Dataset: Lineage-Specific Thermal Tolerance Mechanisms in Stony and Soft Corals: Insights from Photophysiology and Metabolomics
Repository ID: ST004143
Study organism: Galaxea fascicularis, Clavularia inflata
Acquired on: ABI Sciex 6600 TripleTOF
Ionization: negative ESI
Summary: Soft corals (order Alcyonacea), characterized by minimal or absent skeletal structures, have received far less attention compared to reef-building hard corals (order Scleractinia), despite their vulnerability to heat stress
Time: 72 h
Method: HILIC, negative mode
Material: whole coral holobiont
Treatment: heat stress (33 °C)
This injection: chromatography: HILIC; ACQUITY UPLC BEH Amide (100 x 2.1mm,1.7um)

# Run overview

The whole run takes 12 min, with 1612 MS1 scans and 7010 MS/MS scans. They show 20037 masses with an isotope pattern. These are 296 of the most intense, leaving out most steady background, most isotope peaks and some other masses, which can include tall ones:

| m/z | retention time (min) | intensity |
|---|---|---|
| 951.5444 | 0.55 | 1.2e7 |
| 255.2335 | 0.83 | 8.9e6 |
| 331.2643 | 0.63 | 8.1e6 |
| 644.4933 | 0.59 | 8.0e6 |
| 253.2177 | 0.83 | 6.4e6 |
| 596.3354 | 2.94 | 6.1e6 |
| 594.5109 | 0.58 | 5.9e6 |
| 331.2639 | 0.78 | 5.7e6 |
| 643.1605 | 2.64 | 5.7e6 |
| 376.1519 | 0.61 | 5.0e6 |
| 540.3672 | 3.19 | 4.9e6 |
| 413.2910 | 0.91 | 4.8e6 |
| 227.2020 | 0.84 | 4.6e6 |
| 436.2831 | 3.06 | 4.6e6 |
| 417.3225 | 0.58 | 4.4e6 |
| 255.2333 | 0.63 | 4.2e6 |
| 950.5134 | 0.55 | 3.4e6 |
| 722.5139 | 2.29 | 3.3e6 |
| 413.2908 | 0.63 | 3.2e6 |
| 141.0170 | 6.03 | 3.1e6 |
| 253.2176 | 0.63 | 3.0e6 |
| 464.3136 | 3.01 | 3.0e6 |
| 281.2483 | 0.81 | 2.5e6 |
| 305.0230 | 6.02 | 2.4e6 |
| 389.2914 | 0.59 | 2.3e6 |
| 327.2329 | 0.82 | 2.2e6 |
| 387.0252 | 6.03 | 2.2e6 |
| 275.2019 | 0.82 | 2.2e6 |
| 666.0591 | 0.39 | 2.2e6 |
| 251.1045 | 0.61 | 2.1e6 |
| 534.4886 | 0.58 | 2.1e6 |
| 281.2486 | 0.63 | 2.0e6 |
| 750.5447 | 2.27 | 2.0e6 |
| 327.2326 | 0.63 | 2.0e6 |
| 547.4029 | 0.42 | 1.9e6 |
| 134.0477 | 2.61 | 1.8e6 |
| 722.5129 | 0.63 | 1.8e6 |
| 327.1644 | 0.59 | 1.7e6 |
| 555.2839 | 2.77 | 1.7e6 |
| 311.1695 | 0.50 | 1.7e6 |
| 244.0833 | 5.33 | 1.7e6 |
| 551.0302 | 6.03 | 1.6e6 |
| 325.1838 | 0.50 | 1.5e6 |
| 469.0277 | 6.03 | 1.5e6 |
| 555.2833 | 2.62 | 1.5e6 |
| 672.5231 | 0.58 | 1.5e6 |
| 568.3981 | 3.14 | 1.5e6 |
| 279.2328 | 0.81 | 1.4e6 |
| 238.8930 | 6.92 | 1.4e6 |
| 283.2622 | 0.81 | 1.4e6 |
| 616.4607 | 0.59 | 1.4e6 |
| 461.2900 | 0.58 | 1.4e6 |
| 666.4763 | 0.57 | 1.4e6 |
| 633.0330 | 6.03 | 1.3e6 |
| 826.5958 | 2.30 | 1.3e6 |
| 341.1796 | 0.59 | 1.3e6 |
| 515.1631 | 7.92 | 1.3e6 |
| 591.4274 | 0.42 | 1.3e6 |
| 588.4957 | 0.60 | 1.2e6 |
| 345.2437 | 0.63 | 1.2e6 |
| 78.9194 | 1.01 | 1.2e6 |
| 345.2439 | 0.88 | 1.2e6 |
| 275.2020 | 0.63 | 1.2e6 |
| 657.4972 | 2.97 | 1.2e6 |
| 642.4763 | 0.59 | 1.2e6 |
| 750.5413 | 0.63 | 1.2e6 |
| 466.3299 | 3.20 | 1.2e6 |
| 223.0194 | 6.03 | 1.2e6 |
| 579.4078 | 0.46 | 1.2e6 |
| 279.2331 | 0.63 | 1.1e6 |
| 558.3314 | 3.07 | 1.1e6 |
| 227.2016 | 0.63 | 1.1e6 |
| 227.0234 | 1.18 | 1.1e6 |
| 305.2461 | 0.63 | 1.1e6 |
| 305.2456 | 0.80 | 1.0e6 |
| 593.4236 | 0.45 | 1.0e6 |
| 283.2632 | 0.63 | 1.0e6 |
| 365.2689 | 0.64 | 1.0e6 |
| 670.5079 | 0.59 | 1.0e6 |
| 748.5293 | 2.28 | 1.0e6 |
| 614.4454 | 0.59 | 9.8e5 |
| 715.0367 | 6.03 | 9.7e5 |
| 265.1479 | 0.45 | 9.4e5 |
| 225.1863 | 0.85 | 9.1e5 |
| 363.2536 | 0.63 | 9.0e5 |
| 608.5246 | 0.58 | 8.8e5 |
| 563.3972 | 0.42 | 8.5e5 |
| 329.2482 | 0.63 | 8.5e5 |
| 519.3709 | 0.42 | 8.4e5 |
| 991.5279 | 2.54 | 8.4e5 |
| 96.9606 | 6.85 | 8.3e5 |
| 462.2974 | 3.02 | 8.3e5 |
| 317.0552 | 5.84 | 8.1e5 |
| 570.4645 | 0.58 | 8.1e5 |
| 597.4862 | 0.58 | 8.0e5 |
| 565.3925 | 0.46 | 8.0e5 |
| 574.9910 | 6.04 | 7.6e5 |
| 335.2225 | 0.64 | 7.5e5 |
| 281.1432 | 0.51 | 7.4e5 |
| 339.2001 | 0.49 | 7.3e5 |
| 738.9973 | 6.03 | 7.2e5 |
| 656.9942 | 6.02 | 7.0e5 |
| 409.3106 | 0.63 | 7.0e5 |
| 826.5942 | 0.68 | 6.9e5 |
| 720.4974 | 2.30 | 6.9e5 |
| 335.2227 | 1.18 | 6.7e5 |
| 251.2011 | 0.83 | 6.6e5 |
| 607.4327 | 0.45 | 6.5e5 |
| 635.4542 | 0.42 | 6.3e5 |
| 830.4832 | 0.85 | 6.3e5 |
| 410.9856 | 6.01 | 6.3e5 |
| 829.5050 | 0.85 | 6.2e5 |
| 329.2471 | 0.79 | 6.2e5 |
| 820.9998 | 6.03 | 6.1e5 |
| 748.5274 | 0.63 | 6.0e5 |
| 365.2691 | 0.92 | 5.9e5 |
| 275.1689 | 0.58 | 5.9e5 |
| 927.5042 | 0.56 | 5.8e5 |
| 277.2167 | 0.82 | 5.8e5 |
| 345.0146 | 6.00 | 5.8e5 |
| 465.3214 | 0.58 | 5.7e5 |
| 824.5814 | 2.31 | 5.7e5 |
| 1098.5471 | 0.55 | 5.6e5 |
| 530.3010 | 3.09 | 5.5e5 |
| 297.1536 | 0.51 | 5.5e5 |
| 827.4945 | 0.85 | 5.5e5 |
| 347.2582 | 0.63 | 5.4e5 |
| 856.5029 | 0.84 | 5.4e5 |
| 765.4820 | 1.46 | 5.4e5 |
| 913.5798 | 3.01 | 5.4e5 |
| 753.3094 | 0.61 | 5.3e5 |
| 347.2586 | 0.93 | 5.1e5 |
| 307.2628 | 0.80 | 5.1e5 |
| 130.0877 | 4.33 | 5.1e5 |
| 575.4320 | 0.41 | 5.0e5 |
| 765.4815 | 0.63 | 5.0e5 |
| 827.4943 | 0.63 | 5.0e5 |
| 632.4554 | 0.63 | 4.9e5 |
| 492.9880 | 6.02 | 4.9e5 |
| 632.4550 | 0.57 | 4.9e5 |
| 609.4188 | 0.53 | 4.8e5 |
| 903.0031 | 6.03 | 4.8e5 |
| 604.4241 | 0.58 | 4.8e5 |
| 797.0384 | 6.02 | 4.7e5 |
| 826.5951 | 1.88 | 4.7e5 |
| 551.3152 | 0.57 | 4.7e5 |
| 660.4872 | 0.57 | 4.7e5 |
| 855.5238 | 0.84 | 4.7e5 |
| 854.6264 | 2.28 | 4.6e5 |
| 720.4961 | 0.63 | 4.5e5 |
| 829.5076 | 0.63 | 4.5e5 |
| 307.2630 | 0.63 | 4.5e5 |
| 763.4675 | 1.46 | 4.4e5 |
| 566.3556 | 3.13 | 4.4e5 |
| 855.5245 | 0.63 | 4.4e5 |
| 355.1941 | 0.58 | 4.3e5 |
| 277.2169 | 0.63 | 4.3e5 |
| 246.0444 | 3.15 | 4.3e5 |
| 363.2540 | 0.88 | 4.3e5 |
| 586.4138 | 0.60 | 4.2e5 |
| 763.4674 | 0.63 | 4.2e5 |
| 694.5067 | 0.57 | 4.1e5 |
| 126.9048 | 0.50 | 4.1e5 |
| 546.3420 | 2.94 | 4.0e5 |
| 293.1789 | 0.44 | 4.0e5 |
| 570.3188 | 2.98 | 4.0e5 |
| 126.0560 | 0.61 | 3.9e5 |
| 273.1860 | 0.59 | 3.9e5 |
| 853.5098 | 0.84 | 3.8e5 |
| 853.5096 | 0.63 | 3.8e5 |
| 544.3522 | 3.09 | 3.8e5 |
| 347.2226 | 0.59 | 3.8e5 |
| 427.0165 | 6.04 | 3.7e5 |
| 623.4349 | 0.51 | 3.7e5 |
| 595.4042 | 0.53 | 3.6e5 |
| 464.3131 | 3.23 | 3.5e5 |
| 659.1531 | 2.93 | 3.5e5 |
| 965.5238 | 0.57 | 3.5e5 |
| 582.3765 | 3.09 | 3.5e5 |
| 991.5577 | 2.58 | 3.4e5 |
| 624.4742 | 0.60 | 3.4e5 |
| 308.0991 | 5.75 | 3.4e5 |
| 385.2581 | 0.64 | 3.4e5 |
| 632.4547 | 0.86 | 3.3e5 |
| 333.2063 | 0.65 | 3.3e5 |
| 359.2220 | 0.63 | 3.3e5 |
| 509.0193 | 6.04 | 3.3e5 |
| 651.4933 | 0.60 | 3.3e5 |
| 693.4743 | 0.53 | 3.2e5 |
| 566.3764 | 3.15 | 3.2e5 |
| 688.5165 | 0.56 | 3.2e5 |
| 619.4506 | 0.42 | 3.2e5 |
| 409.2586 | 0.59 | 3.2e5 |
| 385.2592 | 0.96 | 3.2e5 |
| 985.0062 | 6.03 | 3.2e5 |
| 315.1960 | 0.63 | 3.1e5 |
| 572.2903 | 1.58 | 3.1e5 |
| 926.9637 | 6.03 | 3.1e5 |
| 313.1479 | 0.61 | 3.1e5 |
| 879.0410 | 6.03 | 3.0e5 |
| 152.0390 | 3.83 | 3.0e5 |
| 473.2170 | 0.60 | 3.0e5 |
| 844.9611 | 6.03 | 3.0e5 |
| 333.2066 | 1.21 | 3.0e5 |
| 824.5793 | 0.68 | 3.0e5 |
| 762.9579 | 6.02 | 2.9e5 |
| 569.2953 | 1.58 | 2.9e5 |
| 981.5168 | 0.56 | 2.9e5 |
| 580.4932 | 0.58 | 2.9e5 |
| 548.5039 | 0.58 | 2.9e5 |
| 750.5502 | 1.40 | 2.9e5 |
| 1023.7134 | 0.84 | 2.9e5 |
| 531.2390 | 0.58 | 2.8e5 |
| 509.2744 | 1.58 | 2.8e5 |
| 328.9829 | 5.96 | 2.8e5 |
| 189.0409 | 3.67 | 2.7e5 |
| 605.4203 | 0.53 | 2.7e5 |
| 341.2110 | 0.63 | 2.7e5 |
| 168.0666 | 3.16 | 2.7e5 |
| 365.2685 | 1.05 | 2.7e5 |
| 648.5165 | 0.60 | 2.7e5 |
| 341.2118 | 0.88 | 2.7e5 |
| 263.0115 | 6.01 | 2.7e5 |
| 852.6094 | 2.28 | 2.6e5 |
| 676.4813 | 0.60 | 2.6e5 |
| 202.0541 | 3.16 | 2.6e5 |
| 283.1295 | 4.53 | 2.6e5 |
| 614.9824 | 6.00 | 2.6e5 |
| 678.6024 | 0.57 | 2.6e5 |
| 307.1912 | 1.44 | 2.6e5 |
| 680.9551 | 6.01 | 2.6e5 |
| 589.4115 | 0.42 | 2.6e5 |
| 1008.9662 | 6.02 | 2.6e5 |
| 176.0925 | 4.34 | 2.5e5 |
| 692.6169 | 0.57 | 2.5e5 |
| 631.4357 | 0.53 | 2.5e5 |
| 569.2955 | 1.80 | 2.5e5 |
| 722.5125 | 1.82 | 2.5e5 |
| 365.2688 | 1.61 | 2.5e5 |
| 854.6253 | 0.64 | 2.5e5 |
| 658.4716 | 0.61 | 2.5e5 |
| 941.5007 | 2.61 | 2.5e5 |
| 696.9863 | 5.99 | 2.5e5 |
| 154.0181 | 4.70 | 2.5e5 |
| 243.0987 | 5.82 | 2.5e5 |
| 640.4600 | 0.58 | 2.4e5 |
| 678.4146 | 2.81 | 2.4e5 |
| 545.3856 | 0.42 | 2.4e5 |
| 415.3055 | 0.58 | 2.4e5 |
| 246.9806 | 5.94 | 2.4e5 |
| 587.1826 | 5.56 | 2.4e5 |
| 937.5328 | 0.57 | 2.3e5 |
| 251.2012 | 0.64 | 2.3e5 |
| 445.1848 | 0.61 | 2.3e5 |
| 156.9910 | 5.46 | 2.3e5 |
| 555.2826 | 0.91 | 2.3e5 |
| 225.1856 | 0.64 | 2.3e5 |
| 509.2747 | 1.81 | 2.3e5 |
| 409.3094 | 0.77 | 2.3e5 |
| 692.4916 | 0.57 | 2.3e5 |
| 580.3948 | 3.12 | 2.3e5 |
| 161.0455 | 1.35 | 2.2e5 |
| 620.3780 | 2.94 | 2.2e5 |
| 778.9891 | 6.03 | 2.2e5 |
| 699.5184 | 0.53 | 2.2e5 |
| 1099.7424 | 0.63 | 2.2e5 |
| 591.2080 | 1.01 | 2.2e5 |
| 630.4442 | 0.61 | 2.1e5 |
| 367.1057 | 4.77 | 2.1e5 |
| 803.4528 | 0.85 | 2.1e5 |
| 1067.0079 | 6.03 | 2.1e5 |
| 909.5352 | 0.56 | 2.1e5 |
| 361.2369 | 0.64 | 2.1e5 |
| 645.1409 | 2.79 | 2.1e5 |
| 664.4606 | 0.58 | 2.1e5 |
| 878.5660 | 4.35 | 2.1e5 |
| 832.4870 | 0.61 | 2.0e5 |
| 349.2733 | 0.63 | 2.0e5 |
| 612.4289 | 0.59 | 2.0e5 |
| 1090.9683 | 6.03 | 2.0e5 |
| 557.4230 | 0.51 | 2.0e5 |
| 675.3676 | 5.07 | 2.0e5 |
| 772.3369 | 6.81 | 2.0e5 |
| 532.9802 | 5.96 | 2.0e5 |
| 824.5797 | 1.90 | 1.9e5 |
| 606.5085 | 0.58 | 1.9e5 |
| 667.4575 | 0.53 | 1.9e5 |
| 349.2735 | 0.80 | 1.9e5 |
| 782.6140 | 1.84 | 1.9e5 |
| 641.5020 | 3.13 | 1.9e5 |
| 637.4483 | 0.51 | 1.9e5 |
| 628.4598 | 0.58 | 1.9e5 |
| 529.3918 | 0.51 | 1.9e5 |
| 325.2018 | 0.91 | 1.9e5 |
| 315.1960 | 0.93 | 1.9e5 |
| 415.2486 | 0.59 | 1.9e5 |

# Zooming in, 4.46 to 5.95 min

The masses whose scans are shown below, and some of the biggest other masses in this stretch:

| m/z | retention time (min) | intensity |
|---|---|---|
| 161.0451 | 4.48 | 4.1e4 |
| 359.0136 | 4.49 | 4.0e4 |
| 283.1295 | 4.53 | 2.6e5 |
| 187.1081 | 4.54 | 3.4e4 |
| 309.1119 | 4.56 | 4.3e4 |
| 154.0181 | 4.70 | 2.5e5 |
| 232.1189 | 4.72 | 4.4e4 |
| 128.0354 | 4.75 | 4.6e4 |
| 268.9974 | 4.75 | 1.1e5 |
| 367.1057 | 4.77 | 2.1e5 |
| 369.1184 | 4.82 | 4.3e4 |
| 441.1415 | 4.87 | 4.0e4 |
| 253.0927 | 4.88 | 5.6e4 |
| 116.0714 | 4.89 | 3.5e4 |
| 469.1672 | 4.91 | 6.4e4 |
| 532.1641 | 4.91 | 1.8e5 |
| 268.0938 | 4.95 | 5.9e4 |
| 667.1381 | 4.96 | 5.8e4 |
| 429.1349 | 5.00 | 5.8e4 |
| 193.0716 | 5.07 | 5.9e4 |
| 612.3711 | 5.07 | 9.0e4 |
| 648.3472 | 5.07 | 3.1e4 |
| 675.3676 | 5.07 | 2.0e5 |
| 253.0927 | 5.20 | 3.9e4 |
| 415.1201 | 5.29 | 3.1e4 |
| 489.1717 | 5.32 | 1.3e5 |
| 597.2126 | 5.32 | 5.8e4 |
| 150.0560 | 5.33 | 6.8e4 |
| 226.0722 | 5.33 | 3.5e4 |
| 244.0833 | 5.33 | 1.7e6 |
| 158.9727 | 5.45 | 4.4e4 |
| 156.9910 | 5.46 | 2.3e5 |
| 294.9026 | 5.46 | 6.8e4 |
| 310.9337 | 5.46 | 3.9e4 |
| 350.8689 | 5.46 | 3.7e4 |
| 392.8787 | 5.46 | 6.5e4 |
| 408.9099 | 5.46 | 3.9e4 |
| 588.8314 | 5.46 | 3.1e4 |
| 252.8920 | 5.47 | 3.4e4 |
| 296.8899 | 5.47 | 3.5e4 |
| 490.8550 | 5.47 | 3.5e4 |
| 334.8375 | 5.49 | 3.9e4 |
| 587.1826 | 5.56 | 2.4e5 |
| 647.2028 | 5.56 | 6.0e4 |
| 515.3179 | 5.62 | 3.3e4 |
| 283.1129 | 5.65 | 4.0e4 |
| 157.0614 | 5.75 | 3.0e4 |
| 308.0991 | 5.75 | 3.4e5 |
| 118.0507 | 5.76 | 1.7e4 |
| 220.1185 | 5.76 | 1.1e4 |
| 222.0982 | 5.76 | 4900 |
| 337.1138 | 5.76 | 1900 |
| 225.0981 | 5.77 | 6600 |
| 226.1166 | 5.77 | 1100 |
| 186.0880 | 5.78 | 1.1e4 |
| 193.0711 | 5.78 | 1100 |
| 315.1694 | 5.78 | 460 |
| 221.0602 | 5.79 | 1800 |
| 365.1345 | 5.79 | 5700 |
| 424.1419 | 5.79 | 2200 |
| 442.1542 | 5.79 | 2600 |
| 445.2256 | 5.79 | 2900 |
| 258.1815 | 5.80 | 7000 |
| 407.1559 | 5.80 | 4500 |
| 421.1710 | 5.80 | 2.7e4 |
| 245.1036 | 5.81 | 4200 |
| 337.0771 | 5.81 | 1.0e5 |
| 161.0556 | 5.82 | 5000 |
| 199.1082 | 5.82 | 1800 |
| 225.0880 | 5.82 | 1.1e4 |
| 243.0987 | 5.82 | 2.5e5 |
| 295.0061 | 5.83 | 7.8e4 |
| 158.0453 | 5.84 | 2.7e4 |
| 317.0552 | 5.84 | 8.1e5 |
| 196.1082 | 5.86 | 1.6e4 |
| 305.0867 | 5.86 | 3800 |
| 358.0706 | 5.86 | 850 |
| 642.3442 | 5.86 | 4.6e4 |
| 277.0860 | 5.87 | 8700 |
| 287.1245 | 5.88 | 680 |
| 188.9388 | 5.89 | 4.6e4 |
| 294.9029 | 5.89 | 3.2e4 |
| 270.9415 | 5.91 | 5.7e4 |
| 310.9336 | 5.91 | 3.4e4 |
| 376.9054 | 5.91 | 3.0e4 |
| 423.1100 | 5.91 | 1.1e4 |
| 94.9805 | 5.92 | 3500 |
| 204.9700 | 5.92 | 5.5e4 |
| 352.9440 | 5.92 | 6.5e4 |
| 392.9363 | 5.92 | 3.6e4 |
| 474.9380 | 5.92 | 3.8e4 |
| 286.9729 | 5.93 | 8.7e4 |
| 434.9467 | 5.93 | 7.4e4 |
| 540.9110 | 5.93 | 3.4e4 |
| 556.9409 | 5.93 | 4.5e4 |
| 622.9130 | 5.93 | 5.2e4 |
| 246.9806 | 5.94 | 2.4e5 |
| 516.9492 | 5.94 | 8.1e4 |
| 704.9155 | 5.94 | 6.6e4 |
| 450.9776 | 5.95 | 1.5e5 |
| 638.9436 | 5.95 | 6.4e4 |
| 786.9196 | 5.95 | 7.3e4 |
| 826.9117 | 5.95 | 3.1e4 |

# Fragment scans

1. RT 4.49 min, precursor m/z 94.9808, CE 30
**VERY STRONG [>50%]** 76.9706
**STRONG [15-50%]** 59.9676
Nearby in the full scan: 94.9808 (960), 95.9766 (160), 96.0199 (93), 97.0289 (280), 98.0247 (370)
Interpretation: Composition CH3O3S-; not identified further.
Chance of each structure for CH4O3S [M-H]-:
- Methanesulfonic acid, CS(=O)(=O)O 0.06
- hydroxymethanesulfinic acid, O=S(O)CO 0.04
- sulfanylmethanetriol, OC(O)(O)S 0.03
- not listed 0.87
Peak assignments:
- 76.9706 CHO2S-

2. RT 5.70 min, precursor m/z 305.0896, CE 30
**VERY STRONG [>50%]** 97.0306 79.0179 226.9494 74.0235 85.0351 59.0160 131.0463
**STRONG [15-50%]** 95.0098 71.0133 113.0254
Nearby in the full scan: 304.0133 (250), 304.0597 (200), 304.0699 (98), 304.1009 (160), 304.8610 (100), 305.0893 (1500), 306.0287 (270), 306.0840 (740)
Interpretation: Low-mass fragments fit 113.0254 C5H5O3-, 97.0306 C5H5O2-, 74.0235 C2H4NO2-, 71.0133 C3H3O2-.

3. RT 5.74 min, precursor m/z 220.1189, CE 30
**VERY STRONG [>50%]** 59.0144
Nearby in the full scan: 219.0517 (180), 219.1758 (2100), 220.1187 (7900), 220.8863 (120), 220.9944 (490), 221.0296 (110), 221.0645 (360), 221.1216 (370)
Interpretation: Likely formula C9H19NO5 ([M-H]-, ion C9H18NO5-). This scan alone may not settle the call.
Peak assignments:
- 59.0144 C2H3O2-

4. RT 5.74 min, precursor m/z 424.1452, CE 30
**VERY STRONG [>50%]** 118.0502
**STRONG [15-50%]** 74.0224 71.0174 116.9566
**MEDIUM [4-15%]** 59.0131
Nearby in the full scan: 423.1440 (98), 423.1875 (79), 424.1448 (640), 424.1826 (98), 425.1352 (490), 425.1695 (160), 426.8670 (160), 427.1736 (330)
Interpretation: Tentative composition C16H26NO12-.
Chance of each structure for C16H27NO12 [M-H]-:
- COC1C(C(=O)O)OC(OC2C(C(=O)NCCO)OC(C)C(O)C2O)C(O)C1O (in silico) 0.07
- COC1OC(CO)C(O)C(OC2OC(C(=O)O)C(OC)C(O)C2O)C1NCC=O 0.06
- not listed 0.87
Peak assignments:
- 59.0131 C2H3O2-
- 118.0502 C4H8NO3-

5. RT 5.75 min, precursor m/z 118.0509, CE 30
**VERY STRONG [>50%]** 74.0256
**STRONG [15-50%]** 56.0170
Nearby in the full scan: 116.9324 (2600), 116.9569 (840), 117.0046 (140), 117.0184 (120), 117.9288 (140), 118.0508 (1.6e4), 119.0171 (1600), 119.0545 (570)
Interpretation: [M-H]- of C4H9NO3, probably threonine, CC(O)C(N)C(=O)O.
Chance of each structure for C4H9NO3 [M-H]-:
- threonine, CC(O)C(N)C(=O)O 0.73
- 1-amino-1,3-dihydroxybutan-2-one, CC(O)C(=O)C(N)O 0.05
- CC(O)C(O)C=NO (in silico) 0.03
- not listed 0.19
Peak assignments:
- 74.0256 C2H4NO2- glycinate

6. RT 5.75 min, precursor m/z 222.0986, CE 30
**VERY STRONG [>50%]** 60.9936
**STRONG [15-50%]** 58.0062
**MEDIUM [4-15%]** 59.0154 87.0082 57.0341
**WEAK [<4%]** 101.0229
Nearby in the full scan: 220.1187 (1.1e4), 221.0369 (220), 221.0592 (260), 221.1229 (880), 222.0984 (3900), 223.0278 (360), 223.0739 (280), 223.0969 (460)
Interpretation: Tentative composition C8H16NO6-.
Peak assignments:
- 57.0341 C3H5O-
- 60.9936 CHO3-
- 87.0082 C3H3O3-

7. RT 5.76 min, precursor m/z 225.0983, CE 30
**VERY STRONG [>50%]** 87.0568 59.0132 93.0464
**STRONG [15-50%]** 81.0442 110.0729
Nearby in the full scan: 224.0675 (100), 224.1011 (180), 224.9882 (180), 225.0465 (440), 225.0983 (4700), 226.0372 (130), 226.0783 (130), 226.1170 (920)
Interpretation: Likely formula C9H14N4O3 ([M-H]-, ion C9H13N4O3-). Likely class: Carboxylic acids and derivatives.
Chance of each structure for C9H14N4O3 [M-H]-:
- Alanylhistidine, CC(N)C(=O)NC(Cc1cnc[nH]1)C(=O)O 0.27
- Carnosine, NCCC(=O)NC(Cc1cnc[nH]1)C(=O)O 0.06
- not listed 0.67
Peak assignments:
- 59.0132 C2H3O2-
- 87.0568 C3H7N2O-
- 93.0464 C5H5N2-
- 110.0729 C5H8N3-

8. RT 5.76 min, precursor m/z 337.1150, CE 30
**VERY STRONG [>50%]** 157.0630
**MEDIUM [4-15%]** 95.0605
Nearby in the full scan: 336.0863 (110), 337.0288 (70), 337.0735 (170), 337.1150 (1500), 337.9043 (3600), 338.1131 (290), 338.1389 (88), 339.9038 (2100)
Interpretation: Tentative composition C14H17N4O6-.
Peak assignments:
- 95.0605 C5H7N2-
- 157.0630 C6H9N2O3-

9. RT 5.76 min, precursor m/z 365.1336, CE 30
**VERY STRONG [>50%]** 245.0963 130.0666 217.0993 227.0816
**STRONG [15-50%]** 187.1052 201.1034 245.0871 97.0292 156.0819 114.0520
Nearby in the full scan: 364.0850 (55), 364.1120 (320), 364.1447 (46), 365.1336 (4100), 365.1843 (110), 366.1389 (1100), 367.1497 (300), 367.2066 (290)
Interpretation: Composition C17H21N2O7-; not identified further. This scan alone may not settle the call.
Peak assignments:
- 97.0292 C5H5O2-
- 130.0666 C9H8N-
- 156.0819 C11H10N-
- 201.1034 C12H13N2O-
- 217.0993 C12H13N2O2-
- 227.0816 C13H11N2O2-

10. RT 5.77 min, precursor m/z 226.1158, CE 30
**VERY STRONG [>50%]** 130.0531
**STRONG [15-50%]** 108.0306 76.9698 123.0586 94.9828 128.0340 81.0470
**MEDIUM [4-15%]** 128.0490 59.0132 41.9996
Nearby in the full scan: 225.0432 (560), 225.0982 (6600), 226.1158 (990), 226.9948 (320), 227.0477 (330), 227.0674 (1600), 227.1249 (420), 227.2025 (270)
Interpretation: Low-mass fragments fit 81.0470 C4H5N2-, 59.0132 C2H3O2-.

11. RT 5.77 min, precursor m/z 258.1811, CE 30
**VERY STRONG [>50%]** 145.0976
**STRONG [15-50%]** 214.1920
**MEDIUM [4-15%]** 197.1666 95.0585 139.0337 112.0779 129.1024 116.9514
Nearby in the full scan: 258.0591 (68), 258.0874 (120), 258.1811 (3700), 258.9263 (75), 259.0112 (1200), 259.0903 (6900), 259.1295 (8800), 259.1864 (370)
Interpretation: Likely formula C12H25N3O3 ([M-H]-, ion C12H24N3O3-).
Chance of each structure for C12H25N3O3 [M-H]-:
- isoleucyl-lysine, CCC(C)C(N)C(=O)NC(CCCCN)C(=O)O 0.19
- leucyllysine, CC(C)CC(N)C(=O)NC(CCCCN)C(=O)O 0.12
- 2-amino-6-(6-aminohexanoylamino)hexanoic acid, NCCCCCC(=O)NCCCCC(N)C(=O)O 0.04
- not listed 0.65
Peak assignments:
- 112.0779 C6H10NO-
- 129.1024 C6H13N2O-
- 145.0976 C6H13N2O2-
- 197.1666 C11H21N2O-
- 214.1920 C11H24N3O-

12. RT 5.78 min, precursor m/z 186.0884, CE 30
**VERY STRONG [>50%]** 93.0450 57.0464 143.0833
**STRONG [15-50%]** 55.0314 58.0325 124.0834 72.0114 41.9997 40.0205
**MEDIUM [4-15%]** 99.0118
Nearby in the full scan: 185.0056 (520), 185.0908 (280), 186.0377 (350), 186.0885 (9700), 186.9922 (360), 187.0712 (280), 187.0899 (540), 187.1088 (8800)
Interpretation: Likely formula C7H13N3O3 ([M-H]-, ion C7H12N3O3-).
Peak assignments:
- 41.9997 CNO-
- 57.0464 C2H5N2-
- 93.0450 C5H5N2-
- 143.0833 C6H11N2O2-

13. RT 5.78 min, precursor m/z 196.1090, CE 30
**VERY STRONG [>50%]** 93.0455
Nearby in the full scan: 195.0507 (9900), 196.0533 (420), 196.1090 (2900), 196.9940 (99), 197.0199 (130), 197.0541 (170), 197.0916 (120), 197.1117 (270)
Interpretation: Likely formula C9H15N3O2 ([M-H]-, ion C9H14N3O2-). This scan alone may not settle the call.
Peak assignments:
- 93.0455 C5H5N2-

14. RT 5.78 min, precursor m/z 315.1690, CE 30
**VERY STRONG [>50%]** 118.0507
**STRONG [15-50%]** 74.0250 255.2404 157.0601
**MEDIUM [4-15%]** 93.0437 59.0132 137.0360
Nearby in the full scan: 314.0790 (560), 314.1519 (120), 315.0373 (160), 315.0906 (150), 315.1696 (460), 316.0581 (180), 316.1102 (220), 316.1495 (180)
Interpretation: Candidate ion formulas, none certain: C18H23N2O3- 0.15. Low-mass fragments fit 118.0507 C4H8NO3-, 74.0250 C2H4NO2-, 59.0132 C2H3O2-.

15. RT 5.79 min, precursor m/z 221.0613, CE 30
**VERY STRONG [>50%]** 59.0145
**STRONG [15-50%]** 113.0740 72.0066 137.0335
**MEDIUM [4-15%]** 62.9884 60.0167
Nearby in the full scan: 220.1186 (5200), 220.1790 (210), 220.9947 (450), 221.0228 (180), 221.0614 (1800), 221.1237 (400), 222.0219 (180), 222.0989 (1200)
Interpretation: Tentative composition C7H13N2O4S-. This scan alone may not settle the call.
Peak assignments:
- 59.0145 C2H3O2-

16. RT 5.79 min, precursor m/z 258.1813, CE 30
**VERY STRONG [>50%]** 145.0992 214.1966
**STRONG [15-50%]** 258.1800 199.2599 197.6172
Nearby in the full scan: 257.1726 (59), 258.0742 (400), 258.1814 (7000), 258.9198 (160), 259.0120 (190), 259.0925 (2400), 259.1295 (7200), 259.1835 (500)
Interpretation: Likely formula C12H25N3O3 ([M-H]-, ion C12H24N3O3-). Some main peaks are unassigned, so the spectrum may be mixed.

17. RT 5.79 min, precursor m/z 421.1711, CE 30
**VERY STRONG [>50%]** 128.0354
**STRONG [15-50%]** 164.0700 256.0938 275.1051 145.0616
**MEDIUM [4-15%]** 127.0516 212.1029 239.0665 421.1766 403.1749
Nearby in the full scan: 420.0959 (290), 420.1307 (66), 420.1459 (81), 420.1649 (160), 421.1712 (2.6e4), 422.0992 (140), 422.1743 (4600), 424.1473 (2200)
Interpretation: Composition C19H25N4O7-; not identified further.
Peak assignments:
- 127.0516 C5H7N2O2-
- 128.0354 C5H6NO3-
- 145.0616 C5H9N2O3-
- 212.1029 C9H14N3O3-
- 239.0665 C10H11N2O5-
- 256.0938 C10H14N3O5-
- 275.1051 C14H15N2O4-
- 421.1766 C19H25N4O7- precursor

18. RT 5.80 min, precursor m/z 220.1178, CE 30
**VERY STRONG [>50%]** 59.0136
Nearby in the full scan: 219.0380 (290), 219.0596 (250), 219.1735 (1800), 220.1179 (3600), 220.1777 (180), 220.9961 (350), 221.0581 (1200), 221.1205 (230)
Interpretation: Likely formula C9H19NO5 ([M-H]-, ion C9H18NO5-).
Peak assignments:
- 59.0136 C2H3O2-

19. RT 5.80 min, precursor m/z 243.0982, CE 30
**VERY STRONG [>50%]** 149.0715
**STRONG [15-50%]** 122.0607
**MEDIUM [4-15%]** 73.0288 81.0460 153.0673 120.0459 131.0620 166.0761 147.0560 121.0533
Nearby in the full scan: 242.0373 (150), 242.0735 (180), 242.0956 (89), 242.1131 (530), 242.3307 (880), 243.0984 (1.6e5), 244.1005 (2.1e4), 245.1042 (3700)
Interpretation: Tentative composition C10H15N2O5-.
Peak assignments:
- 73.0288 C3H5O2-
- 81.0460 C4H5N2-
- 120.0459 C7H6NO-
- 122.0607 C7H8NO-
- 131.0620 C8H7N2-
- 147.0560 C8H7N2O-
- 149.0715 C8H9N2O-
- 153.0673 C7H9N2O2-

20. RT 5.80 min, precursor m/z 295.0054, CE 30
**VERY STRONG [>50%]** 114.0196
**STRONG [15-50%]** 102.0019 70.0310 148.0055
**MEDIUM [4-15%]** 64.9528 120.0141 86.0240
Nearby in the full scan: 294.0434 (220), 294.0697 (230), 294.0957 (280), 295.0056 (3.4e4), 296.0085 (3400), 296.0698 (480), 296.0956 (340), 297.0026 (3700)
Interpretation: Likely formula C8H12N2O6S2 ([M-H]-, ion C8H11N2O6S2-).
Chance of each structure for C8H12N2O6S2 [M-H]-:
- O=CNC(CSSCC(NC=O)C(=O)O)C(=O)O 0.48
- O=CNC(CSSCC(C=O)NC(=O)O)C(=O)O 0.12
- NC(CSSCC(C(=O)O)N(C=O)C=O)C(=O)O 0.06
- not listed 0.34
Peak assignments:
- 64.9528 HS2-
- 70.0310 C3H4NO-
- 86.0240 C3H4NO2-
- 102.0019 C3H4NOS-
- 114.0196 C4H4NO3-

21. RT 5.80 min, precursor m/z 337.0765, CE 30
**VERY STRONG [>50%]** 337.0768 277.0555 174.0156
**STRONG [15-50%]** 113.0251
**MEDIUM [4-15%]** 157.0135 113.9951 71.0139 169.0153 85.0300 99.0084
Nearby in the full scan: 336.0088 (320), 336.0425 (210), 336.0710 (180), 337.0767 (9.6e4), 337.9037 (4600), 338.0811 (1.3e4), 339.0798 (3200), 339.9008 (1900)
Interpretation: Composition C12H17O11-; not identified further. Likely class: Fatty Acyls.
Peak assignments:
- 71.0139 C3H3O2-
- 85.0300 C4H5O2-
- 99.0084 C4H3O3-
- 113.0251 C5H5O3-
- 157.0135 C6H5O5-
- 169.0153 C7H5O5-
- 277.0555 C10H13O9-
- 337.0768 C12H17O11- precursor

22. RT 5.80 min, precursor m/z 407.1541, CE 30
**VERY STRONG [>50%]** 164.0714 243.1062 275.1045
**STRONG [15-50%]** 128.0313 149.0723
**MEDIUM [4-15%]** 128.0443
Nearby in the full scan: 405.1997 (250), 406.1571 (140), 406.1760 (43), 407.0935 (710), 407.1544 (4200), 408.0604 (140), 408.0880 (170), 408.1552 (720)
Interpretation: Tentatively Asn-Glu-Phe, NC(=O)CC(N)C(=O)NC(CCC(=O)O)C(=O)NC(Cc1ccccc1)C(=O)O or a related isomer (C18H24N4O7, [M-H]-). This scan alone may not settle the call.
Chance of each structure for C18H24N4O7 [M-H]-:
- Asn-Glu-Phe, NC(=O)CC(N)C(=O)NC(CCC(=O)O)C(=O)NC(Cc1ccccc1)C(=O)O 0.34
- not listed 0.66
Peak assignments:
- 149.0723 C8H9N2O-
- 164.0714 C9H10NO2-
- 275.1045 C14H15N2O4-

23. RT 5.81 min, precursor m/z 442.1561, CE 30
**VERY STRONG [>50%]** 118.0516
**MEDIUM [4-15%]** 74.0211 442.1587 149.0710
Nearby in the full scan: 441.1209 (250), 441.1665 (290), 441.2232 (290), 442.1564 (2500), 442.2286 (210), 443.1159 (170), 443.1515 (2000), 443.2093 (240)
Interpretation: Likely formula C16H29NO13 ([M-H]-, ion C16H28NO13-).
Chance of each structure for C16H29NO13 [M-H]-:
- CC(O)C(N)C(=O)OCC1OC(OC2(CO)OC(CO)C(O)C2O)C(O)C(O)C1O 0.39
- CC(O)C(N)C(=O)OC1C(OC2(CO)OC(CO)C(O)C2O)OC(CO)C(O)C1O 0.04
- CC(O)C(N)C(=O)OCC1(OC2OC(CO)C(O)C(O)C2O)OC(CO)C(O)C1O 0.04
- not listed 0.53
Peak assignments:
- 118.0516 C4H8NO3-
- 442.1587 C16H28NO13- precursor

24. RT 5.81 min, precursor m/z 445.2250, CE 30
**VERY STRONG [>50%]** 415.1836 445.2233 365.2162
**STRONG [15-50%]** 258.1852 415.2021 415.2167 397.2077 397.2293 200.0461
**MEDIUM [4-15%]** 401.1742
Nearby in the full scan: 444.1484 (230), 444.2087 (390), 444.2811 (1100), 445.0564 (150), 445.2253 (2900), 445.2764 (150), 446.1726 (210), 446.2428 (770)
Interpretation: Tentative composition C25H33O7-. This scan alone may not settle the call.

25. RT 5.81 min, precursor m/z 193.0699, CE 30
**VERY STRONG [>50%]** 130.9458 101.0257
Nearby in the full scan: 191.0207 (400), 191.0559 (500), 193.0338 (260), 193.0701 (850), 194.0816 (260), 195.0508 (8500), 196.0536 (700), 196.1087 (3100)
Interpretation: Composition C7H13O6-; not identified further. This scan alone may not settle the call. Some main peaks are unassigned, so the spectrum may be mixed.

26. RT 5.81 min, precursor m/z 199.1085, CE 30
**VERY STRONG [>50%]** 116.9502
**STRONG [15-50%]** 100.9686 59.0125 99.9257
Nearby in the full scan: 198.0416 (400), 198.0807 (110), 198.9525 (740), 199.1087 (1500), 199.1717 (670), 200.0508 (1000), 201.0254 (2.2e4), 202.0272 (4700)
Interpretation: Tentative composition C9H15N2O3-. Another ion of the same compound would help confirm this. Some main peaks are unassigned, so the spectrum may be mixed. The spectrum may be mixed.

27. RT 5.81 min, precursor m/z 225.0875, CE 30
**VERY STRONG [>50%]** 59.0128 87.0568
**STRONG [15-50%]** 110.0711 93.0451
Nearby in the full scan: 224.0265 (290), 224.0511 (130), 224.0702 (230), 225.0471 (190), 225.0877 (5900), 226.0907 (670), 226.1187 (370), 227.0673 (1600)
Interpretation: Likely formula C10H14N2O4 ([M-H]-, ion C10H13N2O4-).
Chance of each structure for C10H14N2O4 [M-H]-:
- Porphobilinogen, NCc1[nH]cc(CCC(=O)O)c1CC(=O)O 0.37
- not listed 0.63
Peak assignments:
- 59.0128 C2H3O2-
- 87.0568 C3H7N2O-
- 93.0451 C5H5N2-

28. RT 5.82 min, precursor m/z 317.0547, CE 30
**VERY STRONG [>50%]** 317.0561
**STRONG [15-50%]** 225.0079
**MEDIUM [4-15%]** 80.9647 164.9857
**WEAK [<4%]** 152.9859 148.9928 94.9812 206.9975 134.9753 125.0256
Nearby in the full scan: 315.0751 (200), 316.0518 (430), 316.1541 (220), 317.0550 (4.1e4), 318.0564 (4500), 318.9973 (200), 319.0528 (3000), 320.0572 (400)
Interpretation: Likely formula C9H18O10S ([M-H]-, ion C9H17O10S-).
Chance of each structure for C9H18O10S [M-H]-:
- O=S(=O)(O)CC1OC(OCC(O)CO)C(O)C(O)C1O 0.44
- O=S(=O)(O)CC1OC(OC(CO)CO)C(O)C(O)C1O 0.19
- not listed 0.37
Peak assignments:
- 80.9647 HO3S-
- 94.9812 CH3O3S-
- 134.9753 C3H3O4S-
- 152.9859 C3H5O5S-
- 164.9857 C4H5O5S-
- 206.9975 C6H7O6S-
- 225.0079 C6H9O7S-
- 317.0561 C9H17O10S- precursor

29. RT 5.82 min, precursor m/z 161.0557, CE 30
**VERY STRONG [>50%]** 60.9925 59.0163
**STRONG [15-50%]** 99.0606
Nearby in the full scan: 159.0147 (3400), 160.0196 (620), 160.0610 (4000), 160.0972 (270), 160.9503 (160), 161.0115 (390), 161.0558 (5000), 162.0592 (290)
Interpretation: Tentative composition C5H9N2O4-.
Peak assignments:
- 60.9925 CHO3-

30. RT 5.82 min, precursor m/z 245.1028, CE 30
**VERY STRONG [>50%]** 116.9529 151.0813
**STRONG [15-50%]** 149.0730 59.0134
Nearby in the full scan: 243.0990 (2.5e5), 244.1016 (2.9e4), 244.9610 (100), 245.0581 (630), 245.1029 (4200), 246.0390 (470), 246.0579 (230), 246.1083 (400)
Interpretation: Tentative composition C11H17O6-. Some main peaks are unassigned, so the spectrum may be mixed.

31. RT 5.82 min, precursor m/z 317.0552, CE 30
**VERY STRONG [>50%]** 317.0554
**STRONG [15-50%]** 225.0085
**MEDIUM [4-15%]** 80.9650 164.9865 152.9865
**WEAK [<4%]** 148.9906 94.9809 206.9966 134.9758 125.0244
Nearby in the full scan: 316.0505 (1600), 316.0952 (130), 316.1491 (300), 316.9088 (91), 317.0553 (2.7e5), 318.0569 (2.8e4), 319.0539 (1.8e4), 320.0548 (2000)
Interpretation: Likely formula C9H18O10S ([M-H]-, ion C9H17O10S-).
Chance of each structure for C9H18O10S [M-H]-:
- O=S(=O)(O)CC1OC(OCC(O)CO)C(O)C(O)C1O 0.44
- O=S(=O)(O)CC1OC(OC(CO)CO)C(O)C(O)C1O 0.19
- not listed 0.37
Peak assignments:
- 80.9650 HO3S-
- 94.9809 CH3O3S-
- 125.0244 C6H5O3-
- 134.9758 C3H3O4S-
- 148.9906 C4H5O4S-
- 152.9865 C3H5O5S-
- 164.9865 C4H5O5S-
- 206.9966 C6H7O6S-
- 225.0085 C6H9O7S-
- 317.0554 C9H17O10S- precursor

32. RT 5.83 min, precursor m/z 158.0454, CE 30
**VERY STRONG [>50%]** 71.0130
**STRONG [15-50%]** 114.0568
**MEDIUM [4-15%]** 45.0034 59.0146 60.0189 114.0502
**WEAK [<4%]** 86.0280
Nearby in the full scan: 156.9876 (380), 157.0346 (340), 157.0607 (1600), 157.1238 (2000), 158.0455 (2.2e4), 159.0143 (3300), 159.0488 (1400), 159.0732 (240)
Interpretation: Likely formula C6H9NO4 ([M-H]-, ion C6H8NO4-). Likely class: Carboxylic acids and derivatives.
Peak assignments:
- 59.0146 C2H3O2-
- 71.0130 C3H3O2-
- 114.0568 C5H8NO2-

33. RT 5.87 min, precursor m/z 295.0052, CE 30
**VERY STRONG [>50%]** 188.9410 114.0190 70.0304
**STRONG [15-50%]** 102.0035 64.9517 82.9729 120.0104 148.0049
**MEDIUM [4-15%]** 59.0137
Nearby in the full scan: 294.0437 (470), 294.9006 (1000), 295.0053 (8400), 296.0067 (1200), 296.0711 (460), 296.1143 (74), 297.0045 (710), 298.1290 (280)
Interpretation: Likely formula C8H12N2O6S2 ([M-H]-, ion C8H11N2O6S2-). Likely class: Carboxylic acids and derivatives.
Chance of each structure for C8H12N2O6S2 [M-H]-:
- O=CNC(CSSCC(NC=O)C(=O)O)C(=O)O 0.48
- O=CNC(CSSCC(C=O)NC(=O)O)C(=O)O 0.12
- NC(CSSCC(C(=O)O)N(C=O)C=O)C(=O)O 0.06
- not listed 0.34
Peak assignments:
- 59.0137 C2H3O2-
- 64.9517 HS2-
- 70.0304 C3H4NO-
- 114.0190 C4H4NO3-

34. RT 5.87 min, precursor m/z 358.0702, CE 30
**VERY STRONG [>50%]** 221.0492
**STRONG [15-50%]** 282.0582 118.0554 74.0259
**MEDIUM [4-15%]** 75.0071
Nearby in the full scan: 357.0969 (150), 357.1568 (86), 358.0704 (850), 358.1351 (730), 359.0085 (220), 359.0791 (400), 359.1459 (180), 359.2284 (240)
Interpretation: Low-mass fragments fit 74.0259 C2H4NO2-. The spectrum may be mixed.

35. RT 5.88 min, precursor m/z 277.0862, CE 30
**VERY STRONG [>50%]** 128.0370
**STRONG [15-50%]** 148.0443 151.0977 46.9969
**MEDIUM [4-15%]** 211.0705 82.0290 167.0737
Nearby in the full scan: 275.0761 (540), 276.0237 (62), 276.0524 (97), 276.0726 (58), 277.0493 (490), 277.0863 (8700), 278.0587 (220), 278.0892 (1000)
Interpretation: Composition C10H17N2O5S-; not identified further.
Peak assignments:
- 46.9969 CH3S-
- 82.0290 C4H4NO-
- 148.0443 C5H10NO2S-
- 151.0977 C6H15O4-
- 167.0737 C6H15O3S-

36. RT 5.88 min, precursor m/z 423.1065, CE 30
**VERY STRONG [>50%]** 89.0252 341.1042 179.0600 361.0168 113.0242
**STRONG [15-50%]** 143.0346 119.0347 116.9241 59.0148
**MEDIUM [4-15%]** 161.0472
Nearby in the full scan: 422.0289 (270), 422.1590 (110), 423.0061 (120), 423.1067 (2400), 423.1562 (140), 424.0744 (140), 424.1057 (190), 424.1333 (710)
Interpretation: Candidate ion formulas, none certain: C17H20N4O7P- 0.11. Low-mass fragments fit 113.0242 C5H5O3-, 89.0252 C3H5O3-, 59.0148 C2H3O2-.

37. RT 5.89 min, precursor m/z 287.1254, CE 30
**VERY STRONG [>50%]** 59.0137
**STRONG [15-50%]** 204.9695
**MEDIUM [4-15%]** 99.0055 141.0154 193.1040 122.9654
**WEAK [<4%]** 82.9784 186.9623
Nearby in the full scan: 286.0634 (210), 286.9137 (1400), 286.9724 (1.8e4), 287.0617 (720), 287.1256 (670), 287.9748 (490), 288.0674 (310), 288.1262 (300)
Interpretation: Low-mass fragments fit 59.0137 C2H3O2-. The spectrum may be mixed.

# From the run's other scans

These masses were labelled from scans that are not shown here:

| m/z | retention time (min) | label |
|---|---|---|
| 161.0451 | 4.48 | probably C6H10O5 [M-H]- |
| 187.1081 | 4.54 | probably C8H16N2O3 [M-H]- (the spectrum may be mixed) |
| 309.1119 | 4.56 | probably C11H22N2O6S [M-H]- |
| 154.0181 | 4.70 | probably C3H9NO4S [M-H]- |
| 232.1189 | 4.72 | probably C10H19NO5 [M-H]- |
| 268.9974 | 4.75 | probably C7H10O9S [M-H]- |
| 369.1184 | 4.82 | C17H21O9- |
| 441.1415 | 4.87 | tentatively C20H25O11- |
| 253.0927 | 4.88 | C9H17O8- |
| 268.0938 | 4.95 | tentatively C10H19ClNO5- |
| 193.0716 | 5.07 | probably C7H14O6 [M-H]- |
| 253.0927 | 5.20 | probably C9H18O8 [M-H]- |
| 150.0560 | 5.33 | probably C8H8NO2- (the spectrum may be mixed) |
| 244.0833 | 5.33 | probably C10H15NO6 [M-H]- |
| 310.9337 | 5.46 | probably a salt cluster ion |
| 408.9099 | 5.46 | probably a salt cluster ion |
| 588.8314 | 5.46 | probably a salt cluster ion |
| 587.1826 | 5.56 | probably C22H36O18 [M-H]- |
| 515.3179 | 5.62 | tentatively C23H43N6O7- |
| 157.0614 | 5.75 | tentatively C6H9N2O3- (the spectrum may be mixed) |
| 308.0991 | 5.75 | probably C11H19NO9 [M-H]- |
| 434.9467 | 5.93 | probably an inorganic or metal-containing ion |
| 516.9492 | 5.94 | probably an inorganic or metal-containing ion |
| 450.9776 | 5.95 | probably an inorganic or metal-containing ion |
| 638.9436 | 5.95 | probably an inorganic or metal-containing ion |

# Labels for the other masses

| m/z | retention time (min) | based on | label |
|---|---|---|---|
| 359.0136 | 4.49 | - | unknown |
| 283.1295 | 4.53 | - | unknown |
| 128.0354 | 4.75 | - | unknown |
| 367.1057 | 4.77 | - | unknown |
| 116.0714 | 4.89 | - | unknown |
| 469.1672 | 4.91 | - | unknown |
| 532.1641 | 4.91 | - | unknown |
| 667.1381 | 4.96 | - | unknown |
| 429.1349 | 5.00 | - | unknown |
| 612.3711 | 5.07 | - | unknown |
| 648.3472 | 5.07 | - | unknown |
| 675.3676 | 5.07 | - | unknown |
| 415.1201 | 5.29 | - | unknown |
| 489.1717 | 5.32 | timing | probably [2M-H]- of the molecule that gives 244.0833 (C10H15NO6) |
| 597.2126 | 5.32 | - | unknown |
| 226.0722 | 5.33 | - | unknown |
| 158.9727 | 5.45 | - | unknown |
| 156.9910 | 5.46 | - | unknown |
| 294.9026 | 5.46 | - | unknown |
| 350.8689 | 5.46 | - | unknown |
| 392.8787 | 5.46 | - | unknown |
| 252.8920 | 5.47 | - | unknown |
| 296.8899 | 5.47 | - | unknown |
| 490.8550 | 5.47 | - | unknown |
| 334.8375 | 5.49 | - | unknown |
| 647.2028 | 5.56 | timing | probably [M+CH3COO]- of the molecule that gives 587.1826 (C22H36O18) |
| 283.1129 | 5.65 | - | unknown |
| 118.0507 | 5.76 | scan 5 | likely threonine, C4H9NO3 [M-H]- |
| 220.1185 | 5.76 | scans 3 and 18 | probably C9H19NO5 [M-H]- |
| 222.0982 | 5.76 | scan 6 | tentatively C8H16NO6- |
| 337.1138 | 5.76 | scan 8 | tentatively C14H17N4O6- |
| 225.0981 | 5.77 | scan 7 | probably C9H14N4O3 [M-H]- |
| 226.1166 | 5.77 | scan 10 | unknown |
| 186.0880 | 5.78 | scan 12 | probably C7H13N3O3 [M-H]- |
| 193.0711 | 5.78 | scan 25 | probably C7H13O6- (the spectrum may be mixed) |
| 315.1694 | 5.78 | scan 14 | unknown |
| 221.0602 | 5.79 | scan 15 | tentatively C7H13N2O4S- |
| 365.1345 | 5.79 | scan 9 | probably C17H21N2O7- |
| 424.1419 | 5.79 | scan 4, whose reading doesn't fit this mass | unknown |
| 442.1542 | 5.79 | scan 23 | probably C16H29NO13 [M-H]- |
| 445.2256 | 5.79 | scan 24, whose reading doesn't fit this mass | unknown |
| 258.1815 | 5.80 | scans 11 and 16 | probably C12H25N3O3 [M-H]- |
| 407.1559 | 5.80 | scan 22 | tentatively Asn-Glu-Phe or an isomer, C18H24N4O7 [M-H]- |
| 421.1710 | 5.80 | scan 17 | C19H25N4O7- |
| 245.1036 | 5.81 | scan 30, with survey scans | probably an isotope peak of 243.0987, and not the ion that its scan alone suggests |
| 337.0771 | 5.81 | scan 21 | C12H17O11- |
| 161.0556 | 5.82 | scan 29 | tentatively C5H9N2O4- |
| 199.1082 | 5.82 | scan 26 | tentatively C9H15N2O3- (the spectrum may be mixed) |
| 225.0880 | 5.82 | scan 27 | probably C10H14N2O4 [M-H]- |
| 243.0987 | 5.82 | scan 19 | tentatively C10H15N2O5- |
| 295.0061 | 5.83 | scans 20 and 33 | probably C8H12N2O6S2 [M-H]- |
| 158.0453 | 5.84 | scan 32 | probably C6H9NO4 [M-H]- |
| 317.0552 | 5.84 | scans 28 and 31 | probably C9H18O10S [M-H]- |
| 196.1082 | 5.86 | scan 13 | probably C9H15N3O2 [M-H]- |
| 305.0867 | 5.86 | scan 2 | unknown |
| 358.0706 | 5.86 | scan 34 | unknown |
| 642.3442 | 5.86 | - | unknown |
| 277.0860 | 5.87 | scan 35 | C10H17N2O5S- |
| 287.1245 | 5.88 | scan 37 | unknown |
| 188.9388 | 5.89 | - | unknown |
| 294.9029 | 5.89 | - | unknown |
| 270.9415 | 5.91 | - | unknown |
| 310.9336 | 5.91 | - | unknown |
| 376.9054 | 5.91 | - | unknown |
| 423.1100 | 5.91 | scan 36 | unknown |
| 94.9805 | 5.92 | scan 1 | CH3O3S- |
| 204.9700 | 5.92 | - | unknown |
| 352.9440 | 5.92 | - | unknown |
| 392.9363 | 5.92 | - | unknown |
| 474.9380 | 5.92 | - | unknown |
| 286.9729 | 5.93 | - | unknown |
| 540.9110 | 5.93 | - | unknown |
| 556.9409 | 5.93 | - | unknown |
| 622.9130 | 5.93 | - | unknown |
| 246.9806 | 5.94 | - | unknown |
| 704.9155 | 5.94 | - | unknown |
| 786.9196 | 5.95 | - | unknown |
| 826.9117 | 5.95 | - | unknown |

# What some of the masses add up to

- At 5.33 min, 2 masses probably come from one molecule, C10H15NO6: 244.0833 [M-H]- and 489.1717 [2M-H]-.
- At 5.56 min, 2 masses probably come from one molecule, C22H36O18: 587.1826 [M-H]- and 647.2028 [M+CH3COO]-.